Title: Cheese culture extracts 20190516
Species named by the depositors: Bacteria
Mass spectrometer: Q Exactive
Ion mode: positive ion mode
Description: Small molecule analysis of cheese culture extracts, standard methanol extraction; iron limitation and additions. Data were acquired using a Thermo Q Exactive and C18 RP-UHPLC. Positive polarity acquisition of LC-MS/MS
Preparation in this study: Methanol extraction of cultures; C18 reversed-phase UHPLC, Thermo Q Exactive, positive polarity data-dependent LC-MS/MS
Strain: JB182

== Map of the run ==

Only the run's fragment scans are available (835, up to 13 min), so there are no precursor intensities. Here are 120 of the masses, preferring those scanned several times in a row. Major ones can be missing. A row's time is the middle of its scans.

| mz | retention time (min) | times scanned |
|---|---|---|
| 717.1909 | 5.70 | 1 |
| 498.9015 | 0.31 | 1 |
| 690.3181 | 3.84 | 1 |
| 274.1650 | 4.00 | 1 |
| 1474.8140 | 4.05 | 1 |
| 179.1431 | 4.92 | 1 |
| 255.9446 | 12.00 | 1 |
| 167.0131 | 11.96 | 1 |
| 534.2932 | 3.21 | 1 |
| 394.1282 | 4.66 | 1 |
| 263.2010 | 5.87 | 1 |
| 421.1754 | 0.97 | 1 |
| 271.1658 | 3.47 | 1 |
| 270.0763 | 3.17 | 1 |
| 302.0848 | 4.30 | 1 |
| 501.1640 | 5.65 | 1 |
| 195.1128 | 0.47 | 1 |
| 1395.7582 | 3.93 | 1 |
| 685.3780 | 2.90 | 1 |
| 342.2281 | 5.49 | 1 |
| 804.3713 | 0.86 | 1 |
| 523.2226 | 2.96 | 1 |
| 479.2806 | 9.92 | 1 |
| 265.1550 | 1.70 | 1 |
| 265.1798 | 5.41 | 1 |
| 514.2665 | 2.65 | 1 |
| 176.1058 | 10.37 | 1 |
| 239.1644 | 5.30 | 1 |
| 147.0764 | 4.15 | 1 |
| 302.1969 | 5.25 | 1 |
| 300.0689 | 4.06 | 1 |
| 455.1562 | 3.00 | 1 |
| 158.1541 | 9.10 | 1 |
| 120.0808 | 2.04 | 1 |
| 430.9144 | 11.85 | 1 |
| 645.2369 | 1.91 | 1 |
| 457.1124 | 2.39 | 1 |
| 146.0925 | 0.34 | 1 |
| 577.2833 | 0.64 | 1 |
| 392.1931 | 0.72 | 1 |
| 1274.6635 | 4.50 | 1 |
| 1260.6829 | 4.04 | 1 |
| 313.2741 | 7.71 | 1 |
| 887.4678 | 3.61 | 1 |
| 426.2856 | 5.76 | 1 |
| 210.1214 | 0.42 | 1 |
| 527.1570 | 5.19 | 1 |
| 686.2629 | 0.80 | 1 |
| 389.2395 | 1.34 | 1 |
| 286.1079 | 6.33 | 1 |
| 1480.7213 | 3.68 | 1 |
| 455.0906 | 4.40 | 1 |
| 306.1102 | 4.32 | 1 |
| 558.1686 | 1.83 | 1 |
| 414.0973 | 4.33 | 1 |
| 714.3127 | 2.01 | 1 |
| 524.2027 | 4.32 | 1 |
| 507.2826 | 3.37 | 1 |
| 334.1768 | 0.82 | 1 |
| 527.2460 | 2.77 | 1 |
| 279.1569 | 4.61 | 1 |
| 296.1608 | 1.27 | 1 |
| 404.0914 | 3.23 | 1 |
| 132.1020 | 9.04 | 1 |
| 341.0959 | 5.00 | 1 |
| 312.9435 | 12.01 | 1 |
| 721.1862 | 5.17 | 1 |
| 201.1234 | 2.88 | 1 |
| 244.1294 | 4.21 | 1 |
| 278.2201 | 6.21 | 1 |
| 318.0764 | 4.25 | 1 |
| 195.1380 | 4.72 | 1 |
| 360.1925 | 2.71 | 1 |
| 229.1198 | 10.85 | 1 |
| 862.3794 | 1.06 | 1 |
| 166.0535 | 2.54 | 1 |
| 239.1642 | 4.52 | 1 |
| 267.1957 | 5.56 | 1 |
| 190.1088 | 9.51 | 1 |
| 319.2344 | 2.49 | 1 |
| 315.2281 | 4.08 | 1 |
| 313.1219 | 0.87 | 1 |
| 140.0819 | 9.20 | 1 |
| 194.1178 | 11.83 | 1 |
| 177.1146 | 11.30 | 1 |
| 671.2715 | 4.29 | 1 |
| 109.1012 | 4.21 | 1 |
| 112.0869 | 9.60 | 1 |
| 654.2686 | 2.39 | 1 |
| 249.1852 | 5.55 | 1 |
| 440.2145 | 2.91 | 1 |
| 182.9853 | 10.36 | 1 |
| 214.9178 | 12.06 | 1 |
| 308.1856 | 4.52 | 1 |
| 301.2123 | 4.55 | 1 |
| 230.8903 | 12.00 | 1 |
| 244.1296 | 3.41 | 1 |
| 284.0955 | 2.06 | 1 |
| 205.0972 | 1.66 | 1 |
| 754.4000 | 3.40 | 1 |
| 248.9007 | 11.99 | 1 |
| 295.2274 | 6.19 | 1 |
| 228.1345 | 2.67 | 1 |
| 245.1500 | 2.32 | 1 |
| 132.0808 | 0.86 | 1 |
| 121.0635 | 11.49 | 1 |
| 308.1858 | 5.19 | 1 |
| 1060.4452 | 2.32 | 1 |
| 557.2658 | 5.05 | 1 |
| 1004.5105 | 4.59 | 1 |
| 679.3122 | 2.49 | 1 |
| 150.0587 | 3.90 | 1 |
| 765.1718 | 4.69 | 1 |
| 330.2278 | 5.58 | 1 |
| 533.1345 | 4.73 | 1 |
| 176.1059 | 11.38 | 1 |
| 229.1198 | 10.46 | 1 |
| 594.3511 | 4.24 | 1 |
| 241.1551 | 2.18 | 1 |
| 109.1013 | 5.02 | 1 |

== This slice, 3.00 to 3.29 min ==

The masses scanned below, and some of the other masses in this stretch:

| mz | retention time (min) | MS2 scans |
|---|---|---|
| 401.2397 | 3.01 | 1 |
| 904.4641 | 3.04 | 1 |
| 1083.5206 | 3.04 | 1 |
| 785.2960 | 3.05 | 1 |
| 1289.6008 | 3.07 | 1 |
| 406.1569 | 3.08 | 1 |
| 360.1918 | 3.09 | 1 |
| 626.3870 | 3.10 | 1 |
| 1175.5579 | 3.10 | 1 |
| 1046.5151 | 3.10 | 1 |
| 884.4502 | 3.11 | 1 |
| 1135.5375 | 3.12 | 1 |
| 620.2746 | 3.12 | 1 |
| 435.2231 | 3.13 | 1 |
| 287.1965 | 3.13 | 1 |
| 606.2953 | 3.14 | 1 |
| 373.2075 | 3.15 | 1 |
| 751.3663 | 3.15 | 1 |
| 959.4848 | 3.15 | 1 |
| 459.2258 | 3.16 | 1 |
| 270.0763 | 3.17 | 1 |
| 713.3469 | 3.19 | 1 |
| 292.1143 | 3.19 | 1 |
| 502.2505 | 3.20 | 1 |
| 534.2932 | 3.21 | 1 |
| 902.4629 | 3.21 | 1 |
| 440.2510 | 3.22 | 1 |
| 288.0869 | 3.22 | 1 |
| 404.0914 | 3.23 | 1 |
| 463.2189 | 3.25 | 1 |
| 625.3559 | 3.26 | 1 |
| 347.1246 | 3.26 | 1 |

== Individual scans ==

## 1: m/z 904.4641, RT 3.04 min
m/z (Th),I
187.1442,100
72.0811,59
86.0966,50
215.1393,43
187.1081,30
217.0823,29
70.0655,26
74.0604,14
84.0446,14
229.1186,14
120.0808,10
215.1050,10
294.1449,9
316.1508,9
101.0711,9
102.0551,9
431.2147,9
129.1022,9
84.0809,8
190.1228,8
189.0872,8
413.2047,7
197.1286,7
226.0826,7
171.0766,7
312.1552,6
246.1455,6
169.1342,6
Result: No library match. No formula scored well. Small ions: 86.0966 C5H12N+, 84.0446 C4H6NO+, 74.0604 C3H8NO+, 72.0811 C4H10N+, 70.0655 C4H8N+. Possible markers: 86.0966 (leucine or isoleucine immonium), 70.0655 (proline immonium).

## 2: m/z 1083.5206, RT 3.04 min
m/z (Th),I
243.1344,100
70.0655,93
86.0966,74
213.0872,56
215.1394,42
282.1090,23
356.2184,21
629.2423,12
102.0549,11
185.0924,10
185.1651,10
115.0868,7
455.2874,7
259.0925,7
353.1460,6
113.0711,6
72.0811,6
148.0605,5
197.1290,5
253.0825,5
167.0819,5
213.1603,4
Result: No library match. No formula scored well. Small ions: 115.0868 C5H11N2O+, 113.0711 C5H9N2O+, 102.0549 C4H8NO2+, 86.0966 C5H12N+, 70.0655 C4H8N+. Possible markers: 86.0966 (leucine or isoleucine immonium), 70.0655 (proline immonium).

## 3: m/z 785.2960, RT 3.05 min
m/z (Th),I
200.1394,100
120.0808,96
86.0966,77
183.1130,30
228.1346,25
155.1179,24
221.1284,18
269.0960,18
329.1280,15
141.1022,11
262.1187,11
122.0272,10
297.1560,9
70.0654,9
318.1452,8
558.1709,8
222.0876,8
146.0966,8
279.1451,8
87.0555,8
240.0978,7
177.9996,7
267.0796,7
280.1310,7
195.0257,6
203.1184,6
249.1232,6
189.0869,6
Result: Likely formula C32H48N8O11S2 ([M+H]+, ion C32H49N8O11S2+).

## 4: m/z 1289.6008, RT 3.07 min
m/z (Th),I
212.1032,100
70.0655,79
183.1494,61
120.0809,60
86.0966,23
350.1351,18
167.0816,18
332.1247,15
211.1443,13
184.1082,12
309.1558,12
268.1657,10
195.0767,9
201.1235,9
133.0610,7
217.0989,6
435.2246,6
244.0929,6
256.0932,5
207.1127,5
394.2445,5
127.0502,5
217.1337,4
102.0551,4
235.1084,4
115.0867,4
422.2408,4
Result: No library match. No formula scored well. Small ions: 167.0816 C8H11N2O2+, 120.0809 C8H10N+, 86.0966 C5H12N+, 70.0655 C4H8N+. Possible markers: 120.0809 (phenylalanine immonium), 86.0966 (leucine or isoleucine immonium), 70.0655 (proline immonium).

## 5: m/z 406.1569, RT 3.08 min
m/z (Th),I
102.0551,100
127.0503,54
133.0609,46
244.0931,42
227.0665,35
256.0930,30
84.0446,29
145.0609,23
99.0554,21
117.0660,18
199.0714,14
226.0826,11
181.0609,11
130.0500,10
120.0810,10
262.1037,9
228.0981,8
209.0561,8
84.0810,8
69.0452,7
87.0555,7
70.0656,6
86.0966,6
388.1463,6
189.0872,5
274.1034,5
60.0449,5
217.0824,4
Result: Likely formula C14H23N5O9 ([M+H]+, ion C14H24N5O9+). Likely class: Polypeptides.
Chance of each structure for C14H23N5O9 [M+H]+: NCC(=O)NC(CO)C(=O)NC(CCC(=O)O)C(=O)NC(CC(N)=O)C(=O)O (in silico) (0.20); other (0.80)

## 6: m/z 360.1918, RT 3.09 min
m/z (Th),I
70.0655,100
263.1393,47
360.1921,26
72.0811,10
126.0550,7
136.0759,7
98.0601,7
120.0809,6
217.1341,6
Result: Composition C19H26N3O4+; not identified further. Likely class: Polypeptides.

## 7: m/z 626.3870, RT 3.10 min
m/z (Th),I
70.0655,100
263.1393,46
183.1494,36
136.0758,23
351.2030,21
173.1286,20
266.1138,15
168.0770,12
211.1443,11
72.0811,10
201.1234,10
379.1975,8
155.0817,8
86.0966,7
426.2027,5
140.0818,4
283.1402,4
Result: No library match. Formula candidates: C28H56N3O12+ 0.09. Small ions: 173.1286 C8H17N2O2+, 168.0770 C7H10N3O2+, 136.0758 C8H10NO+, 72.0811 C4H10N+, 70.0655 C4H8N+. Possible markers: 136.0758 (tyrosine immonium), 70.0655 (proline immonium).

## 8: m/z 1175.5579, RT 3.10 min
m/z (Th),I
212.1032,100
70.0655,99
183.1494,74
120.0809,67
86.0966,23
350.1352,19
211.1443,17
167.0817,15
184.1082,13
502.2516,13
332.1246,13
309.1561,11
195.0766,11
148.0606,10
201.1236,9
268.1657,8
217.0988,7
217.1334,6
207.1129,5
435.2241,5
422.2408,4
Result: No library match. No formula scored well. Small ions: 167.0817 C8H11N2O2+, 120.0809 C8H10N+, 86.0966 C5H12N+, 70.0655 C4H8N+. Possible markers: 120.0809 (phenylalanine immonium), 86.0966 (leucine or isoleucine immonium), 70.0655 (proline immonium).

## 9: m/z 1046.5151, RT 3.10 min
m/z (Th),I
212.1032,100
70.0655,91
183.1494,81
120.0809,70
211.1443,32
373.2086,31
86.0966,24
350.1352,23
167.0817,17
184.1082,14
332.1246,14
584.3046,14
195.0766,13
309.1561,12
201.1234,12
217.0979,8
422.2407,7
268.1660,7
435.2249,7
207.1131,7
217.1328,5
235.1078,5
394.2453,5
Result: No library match. No formula scored well. Small ions: 167.0817 C8H11N2O2+, 120.0809 C8H10N+, 86.0966 C5H12N+, 70.0655 C4H8N+. Possible markers: 120.0809 (phenylalanine immonium), 86.0966 (leucine or isoleucine immonium), 70.0655 (proline immonium).

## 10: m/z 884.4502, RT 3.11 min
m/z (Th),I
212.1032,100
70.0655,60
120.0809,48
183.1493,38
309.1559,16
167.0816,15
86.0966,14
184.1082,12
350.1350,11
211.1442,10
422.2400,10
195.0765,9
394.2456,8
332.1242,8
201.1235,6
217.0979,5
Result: Tentative composition C42H62N9O12+. Another ion of the same compound would help confirm this.

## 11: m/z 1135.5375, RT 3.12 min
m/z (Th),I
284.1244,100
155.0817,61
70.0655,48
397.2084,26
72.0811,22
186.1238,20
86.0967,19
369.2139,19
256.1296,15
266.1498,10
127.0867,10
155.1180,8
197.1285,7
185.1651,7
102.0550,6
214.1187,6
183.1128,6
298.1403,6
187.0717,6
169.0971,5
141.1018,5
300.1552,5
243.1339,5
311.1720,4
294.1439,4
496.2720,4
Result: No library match. No formula scored well. Small ions: 155.0817 C7H11N2O2+, 127.0867 C6H11N2O+, 86.0967 C5H12N+, 72.0811 C4H10N+, 70.0655 C4H8N+. Possible markers: 86.0967 (leucine or isoleucine immonium), 70.0655 (proline immonium).

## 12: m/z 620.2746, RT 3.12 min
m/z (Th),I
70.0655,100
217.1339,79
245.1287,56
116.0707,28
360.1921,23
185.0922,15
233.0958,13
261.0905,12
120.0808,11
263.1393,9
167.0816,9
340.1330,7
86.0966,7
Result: Assigned product ions: 217.1339 C13H17N2O+, 70.0655 C4H8N+. Likely formula C29H41N5O8S ([M+H]+, ion C29H42N5O8S+). Likely class: Polypeptides.
Chance of each structure for C29H41N5O8S [M+H]+: CSCCC(NC(=O)C(N)CCC(=O)O)C(=O)N1CCCC1C(=O)NC(Cc1ccccc1)C(=O)N1CCCC1C(=O)O (in silico) (0.23); other (0.77)

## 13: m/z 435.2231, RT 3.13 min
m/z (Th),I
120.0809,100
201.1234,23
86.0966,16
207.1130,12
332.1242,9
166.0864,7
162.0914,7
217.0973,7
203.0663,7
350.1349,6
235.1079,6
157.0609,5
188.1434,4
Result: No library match. No formula scored well. Small ions: 157.0609 C6H9N2O3+, 120.0809 C8H10N+, 86.0966 C5H12N+. Possible markers: 120.0809 (phenylalanine immonium), 86.0966 (leucine or isoleucine immonium).

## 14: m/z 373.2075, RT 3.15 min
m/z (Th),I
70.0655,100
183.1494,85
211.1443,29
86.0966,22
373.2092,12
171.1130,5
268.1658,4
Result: Likely formula C16H28N4O6 ([M+H]+, ion C16H29N4O6+). Likely class: Polypeptides.
Chance of each structure for C16H28N4O6 [M+H]+: CCC(C)C(NC(=O)C1CCCN1)C(=O)NCC(=O)NC(CO)C(=O)O (in silico) (0.11); CC(C)CC(NC(=O)C1CCCN1)C(=O)NCC(=O)NC(CO)C(=O)O (in silico) (0.03); other (0.86)

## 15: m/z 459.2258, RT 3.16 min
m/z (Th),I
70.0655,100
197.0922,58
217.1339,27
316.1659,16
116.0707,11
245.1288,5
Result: Likely formula C23H30N4O6 ([M+H]+, ion C23H31N4O6+). Likely class: Polypeptides.
Chance of each structure for C23H30N4O6 [M+H]+: CC(=O)NCC(=O)N1CCCC1C(=O)NC(Cc1ccccc1)C(=O)N1CCCC1C(=O)O (in silico) (0.22); other (0.78)

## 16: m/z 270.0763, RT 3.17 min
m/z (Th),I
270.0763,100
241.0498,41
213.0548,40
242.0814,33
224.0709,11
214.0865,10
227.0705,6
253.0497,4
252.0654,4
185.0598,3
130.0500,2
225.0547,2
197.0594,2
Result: Assigned product ions: 242.0814 C14H12NO3+, 241.0498 C14H9O4+, 227.0705 C14H11O3+, 224.0709 C14H10NO2+, 214.0865 C13H12NO2+, 213.0548 C13H9O3+. Composition C15H12NO4+; not identified further.

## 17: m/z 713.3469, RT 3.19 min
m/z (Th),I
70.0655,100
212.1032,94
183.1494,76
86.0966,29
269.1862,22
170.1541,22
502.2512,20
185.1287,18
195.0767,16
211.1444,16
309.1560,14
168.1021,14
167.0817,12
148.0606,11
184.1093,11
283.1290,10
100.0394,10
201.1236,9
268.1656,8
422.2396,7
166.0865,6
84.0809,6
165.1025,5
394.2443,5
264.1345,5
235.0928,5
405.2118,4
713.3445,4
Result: Likely formula C30H48N8O12 ([M+H]+, ion C30H49N8O12+). Likely class: Polypeptides.

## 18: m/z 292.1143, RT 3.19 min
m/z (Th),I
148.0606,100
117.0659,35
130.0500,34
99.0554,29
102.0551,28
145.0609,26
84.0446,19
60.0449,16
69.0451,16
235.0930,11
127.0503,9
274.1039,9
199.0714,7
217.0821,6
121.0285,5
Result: Tentatively Gly-Ser-Glu, NCC(=O)NC(CO)C(=O)NC(CCC(=O)O)C(=O)O or a related isomer (C10H17N3O7, [M+H]+).

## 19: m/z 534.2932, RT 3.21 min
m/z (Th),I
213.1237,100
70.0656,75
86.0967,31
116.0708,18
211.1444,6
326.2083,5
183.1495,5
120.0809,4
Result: Likely formula C26H39N5O7 ([M+H]+, ion C26H40N5O7+).

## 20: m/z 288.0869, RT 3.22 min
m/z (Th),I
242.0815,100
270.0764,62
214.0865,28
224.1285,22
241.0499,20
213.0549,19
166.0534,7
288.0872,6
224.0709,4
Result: Peaks explained: 270.0764 C15H12NO4+, 242.0815 C14H12NO3+, 241.0499 C14H9O4+, 224.0709 C14H10NO2+, 214.0865 C13H12NO2+, 213.0549 C13H9O3+. Likely formula C15H13NO5 ([M+H]+, ion C15H14NO5+).

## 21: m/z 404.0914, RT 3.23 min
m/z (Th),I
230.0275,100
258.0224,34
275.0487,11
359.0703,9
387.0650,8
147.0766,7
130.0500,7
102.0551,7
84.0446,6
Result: Ion C18H18N3O6S+; neutral C18H17N3O6S, RDBE 12; structure open.

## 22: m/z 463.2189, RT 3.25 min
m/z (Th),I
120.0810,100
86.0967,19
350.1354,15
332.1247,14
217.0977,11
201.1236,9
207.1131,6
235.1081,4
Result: Likely formula C22H30N4O7 ([M+H]+, ion C22H31N4O7+). Likely class: Carboxylic acids and derivatives.
Chance of each structure for C22H30N4O7 [M+H]+: CCC(C)C1NC(=O)C(CC(=O)O)NC(=O)C(CO)NC(=O)C(Cc2ccccc2)NC1=O (in silico) (0.11); CCC(C)C1NC(=O)C(Cc2ccccc2)NC(=O)C(CO)NC(=O)C(CC(=O)O)NC1=O (in silico) (0.09); other (0.80)

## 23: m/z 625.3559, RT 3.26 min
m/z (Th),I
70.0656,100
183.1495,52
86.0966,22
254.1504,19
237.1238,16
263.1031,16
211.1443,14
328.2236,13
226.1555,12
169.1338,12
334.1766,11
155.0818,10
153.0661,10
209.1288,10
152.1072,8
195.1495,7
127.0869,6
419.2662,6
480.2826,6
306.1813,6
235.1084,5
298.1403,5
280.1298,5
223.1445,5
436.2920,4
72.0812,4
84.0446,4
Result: Assigned ions: 254.1504 C12H20N3O3+, 183.1495 C10H19N2O+, 86.0966 C5H12N+, 70.0656 C4H8N+. Likely formula C29H48N6O9 ([M+H]+, ion C29H49N6O9+).

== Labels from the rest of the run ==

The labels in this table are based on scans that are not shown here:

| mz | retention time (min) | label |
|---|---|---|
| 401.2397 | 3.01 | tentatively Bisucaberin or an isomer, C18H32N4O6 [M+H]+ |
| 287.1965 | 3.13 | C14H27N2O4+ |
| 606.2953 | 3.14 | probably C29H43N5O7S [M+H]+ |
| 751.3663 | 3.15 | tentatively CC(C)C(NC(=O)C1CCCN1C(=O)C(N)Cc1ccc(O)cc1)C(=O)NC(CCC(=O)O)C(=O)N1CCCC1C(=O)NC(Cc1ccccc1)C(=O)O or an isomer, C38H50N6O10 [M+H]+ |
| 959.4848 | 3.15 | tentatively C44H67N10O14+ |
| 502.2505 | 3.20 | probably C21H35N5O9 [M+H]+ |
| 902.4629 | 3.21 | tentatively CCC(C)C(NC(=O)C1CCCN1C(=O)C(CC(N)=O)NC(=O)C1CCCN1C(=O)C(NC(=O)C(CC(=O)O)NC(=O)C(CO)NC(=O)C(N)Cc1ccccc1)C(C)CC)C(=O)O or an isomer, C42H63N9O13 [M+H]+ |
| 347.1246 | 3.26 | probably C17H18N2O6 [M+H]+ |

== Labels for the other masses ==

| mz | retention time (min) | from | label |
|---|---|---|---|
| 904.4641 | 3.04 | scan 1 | unknown |
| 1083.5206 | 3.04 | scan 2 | unknown |
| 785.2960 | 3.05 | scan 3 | probably C32H48N8O11S2 [M+H]+ |
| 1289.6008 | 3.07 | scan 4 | unknown |
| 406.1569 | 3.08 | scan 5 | probably C14H23N5O9 [M+H]+ |
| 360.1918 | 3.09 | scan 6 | C19H26N3O4+ |
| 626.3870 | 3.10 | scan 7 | unknown |
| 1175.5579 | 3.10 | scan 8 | unknown |
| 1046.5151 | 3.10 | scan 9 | unknown |
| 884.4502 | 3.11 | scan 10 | tentatively C42H62N9O12+ |
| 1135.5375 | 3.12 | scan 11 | unknown |
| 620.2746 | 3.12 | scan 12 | probably C29H41N5O8S [M+H]+ |
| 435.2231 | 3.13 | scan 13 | unknown |
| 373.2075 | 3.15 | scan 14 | probably C16H28N4O6 [M+H]+ |
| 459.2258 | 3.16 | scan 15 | probably C23H30N4O6 [M+H]+ |
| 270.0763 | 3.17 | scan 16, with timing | probably [M+H-H2O]+ of the molecule that gives 288.0869 (C15H13NO5) |
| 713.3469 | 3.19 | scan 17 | probably C30H48N8O12 [M+H]+ |
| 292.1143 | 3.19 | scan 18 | tentatively Gly-Ser-Glu or an isomer, C10H17N3O7 [M+H]+ |
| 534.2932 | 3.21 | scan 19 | probably C26H39N5O7 [M+H]+ |
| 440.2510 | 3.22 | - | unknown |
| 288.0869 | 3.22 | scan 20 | probably C15H13NO5 [M+H]+ |
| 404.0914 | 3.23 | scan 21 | C18H18N3O6S+ |
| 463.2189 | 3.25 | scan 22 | probably C22H30N4O7 [M+H]+ |
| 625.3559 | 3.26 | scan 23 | probably C29H48N6O9 [M+H]+ |

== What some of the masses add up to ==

- At 3.22 min, 2 masses probably come from one molecule, C15H13NO5: 288.0869 [M+H]+ and 270.0763 [M+H-H2O]+.